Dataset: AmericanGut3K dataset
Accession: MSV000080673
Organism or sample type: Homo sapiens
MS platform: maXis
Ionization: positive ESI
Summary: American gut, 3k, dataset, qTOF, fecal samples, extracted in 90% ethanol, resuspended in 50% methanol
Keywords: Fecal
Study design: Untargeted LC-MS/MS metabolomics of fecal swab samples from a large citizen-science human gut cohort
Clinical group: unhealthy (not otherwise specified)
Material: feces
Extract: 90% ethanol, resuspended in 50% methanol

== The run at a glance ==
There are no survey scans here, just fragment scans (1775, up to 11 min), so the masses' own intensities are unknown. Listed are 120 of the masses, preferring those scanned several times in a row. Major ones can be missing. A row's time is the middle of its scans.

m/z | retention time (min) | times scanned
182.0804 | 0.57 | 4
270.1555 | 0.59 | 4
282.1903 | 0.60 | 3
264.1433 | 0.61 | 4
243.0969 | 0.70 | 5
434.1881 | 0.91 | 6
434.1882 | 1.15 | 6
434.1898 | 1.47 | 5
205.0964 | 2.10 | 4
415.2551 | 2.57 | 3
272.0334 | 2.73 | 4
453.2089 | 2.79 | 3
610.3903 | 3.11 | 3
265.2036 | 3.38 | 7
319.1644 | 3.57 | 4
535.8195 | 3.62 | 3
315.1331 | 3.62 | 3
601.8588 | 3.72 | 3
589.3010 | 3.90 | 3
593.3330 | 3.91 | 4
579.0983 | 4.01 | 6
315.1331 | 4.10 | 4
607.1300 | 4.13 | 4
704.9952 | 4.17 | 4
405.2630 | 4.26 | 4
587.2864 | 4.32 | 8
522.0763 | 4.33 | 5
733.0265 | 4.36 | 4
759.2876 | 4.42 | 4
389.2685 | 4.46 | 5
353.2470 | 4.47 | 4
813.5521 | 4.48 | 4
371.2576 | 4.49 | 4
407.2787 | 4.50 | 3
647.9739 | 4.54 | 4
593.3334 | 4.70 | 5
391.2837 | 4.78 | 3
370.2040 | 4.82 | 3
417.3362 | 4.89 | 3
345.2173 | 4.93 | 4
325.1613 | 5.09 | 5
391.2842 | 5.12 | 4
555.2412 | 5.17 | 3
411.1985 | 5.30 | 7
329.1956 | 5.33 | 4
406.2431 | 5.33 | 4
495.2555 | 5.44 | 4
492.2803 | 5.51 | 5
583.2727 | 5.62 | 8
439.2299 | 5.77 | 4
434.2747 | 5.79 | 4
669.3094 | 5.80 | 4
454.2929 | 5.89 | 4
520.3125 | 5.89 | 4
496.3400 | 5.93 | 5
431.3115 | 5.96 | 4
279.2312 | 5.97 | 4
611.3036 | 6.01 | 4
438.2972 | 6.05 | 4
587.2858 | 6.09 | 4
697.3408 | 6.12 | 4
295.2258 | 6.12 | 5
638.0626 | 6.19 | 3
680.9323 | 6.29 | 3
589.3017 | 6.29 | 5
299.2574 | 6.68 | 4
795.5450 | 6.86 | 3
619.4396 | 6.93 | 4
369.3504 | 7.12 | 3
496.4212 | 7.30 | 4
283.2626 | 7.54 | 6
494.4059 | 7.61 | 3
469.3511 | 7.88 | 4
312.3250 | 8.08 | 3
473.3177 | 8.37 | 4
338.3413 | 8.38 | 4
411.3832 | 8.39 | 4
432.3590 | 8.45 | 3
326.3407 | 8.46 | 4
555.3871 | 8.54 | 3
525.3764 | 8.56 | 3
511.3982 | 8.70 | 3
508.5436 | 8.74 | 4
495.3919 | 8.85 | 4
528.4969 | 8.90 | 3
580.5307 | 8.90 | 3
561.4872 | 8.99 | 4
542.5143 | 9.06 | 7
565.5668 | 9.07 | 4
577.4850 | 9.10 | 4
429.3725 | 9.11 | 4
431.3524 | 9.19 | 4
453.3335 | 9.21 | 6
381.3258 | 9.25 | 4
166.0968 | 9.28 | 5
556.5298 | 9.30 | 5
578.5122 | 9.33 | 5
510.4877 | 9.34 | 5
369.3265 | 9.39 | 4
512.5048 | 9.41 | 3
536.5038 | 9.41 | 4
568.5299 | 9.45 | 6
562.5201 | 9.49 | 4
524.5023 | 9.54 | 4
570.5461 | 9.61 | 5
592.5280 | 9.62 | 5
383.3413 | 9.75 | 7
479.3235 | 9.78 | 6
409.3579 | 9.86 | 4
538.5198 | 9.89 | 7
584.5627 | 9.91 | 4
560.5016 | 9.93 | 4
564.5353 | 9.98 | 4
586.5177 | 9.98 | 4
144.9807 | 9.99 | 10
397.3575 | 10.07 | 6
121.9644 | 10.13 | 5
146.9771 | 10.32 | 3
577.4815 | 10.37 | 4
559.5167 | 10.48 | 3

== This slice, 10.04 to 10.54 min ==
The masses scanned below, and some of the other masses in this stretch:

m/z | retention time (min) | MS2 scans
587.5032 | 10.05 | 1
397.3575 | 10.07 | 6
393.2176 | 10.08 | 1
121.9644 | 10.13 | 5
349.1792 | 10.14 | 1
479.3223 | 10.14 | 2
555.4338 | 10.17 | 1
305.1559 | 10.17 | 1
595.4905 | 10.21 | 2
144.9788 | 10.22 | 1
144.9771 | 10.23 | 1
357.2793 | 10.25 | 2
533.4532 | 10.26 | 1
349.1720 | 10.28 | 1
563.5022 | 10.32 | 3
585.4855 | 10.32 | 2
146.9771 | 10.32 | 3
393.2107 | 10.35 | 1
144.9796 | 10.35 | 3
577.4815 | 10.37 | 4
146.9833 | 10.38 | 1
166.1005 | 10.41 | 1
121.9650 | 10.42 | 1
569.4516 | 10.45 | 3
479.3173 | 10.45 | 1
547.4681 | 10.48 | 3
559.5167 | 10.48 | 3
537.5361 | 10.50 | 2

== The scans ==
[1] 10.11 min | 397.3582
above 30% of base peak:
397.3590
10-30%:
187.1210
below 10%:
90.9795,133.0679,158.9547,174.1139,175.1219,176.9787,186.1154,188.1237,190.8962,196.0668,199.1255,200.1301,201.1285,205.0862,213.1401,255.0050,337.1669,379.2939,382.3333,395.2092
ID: Best ion formula, uncertain: C27H45N2+. This scan alone may not settle the call.

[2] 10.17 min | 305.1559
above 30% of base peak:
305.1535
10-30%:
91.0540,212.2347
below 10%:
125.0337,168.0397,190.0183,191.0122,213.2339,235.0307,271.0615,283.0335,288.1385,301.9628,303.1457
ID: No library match. No confident formula. By mass alone: 125.0337 C5H5N2O2+, 91.0540 C7H7+. Commonly read as 91.0540 (benzyl or tropylium), though other structures fit.

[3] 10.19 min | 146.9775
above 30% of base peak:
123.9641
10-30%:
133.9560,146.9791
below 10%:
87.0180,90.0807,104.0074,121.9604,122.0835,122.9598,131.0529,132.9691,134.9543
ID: Likely inorganic or metal-containing ion.

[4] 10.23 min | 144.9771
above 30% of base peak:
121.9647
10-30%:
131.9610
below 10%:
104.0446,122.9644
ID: Likely inorganic or metal-containing ion. This scan alone may not settle the call.

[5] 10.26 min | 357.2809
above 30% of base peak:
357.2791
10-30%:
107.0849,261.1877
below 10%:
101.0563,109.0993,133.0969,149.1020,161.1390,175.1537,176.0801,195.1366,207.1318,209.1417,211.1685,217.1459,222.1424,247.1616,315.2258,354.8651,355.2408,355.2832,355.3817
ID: Best ion formula, uncertain: C24H37O2+. This scan alone may not settle the call.

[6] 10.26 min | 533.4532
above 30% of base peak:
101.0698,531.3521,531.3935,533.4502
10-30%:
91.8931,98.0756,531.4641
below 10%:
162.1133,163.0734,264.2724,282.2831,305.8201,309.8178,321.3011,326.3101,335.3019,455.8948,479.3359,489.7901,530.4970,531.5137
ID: Best ion formula, uncertain: C32H62NaO4+. This ion alone may not settle the call.

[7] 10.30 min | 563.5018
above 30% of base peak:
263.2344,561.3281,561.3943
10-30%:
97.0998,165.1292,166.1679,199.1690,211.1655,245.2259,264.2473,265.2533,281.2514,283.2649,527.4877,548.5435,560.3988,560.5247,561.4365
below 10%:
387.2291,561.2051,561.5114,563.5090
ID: Best ion formula, uncertain: C36H67O4+.

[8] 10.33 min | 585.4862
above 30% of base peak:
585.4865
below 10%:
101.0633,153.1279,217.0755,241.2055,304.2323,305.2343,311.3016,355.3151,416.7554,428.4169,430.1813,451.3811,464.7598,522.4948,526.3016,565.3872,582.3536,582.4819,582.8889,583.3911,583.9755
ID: Composition C36H66NaO4+; not identified further. This ion alone may not settle the call.

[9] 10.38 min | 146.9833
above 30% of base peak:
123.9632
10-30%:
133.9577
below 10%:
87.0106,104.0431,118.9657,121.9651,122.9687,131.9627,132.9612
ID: Likely inorganic or metal-containing ion.

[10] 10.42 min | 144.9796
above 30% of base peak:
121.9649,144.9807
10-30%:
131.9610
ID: Likely inorganic or metal-containing ion. This scan alone may not settle the call.

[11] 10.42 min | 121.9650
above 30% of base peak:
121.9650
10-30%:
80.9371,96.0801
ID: Likely inorganic or metal-containing ion. This scan alone may not settle the call.

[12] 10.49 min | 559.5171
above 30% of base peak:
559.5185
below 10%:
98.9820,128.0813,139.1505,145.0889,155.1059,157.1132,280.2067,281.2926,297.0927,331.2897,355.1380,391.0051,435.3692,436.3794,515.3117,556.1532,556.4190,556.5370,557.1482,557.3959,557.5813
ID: Best ion formula, uncertain: C34H68N2NaO2+. This ion alone may not settle the call.

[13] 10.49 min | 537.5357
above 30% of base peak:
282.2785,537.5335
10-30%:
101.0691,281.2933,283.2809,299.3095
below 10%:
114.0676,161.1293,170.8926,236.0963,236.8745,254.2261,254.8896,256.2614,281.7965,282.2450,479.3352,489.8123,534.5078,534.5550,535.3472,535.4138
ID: Tentatively N-[2-(hexadecanoylamino)ethyl]hexadecanamide, CCCCCCCCCCCCCCCC(=O)NCCNC(=O)CCCCCCCCCCCCCCC or a related isomer (C34H68N2O2, [M+H]+). Class: Fatty Acyls.
Annotated peaks: m/z 256.2614 C16H34NO+ | m/z 281.2933 C18H37N2+ | m/z 282.2785 C18H36NO+ | m/z 537.5335 C34H69N2O2+ (precursor)

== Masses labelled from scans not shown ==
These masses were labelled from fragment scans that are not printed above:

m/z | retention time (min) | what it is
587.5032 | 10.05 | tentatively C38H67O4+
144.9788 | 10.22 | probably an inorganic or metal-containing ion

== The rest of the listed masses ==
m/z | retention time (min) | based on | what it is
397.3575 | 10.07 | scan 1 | tentatively C27H45N2+
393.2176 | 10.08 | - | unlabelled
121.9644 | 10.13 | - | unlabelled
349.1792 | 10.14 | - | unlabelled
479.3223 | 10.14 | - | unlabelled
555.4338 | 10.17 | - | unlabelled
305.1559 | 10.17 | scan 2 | unlabelled
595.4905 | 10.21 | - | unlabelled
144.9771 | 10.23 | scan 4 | probably an inorganic or metal-containing ion
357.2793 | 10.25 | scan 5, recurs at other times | tentatively C24H37O2+ (perhaps background, or a peak's tail)
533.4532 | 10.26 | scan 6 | tentatively C32H62NaO4+
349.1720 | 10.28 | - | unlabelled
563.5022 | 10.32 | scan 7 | tentatively C36H67O4+
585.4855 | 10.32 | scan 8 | probably C36H66NaO4+
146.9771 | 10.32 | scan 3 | probably an inorganic or metal-containing ion
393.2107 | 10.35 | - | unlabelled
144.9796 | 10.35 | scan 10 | probably an inorganic or metal-containing ion
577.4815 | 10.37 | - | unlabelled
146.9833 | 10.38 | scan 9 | probably an inorganic or metal-containing ion
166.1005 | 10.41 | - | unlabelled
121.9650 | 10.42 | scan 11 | probably an inorganic or metal-containing ion
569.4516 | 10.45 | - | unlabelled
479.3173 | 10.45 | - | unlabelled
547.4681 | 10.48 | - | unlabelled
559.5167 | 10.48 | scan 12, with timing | probably [M+Na]+ of the molecule that gives 537.5361 (tentatively N-[2-(hexadecanoylamino)ethyl]hexadecanamide or an isomer), usually a lab contaminant
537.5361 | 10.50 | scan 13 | tentatively N-[2-(hexadecanoylamino)ethyl]hexadecanamide or an isomer, C34H68N2O2 [M+H]+, usually a lab contaminant

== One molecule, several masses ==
- At 10.50 min, 2 masses probably come from one molecule, tentatively N-[2-(hexadecanoylamino)ethyl]hexadecanamide or an isomer (C34H68N2O2), usually a lab contaminant: 537.5361 [M+H]+ and 559.5167 [M+Na]+.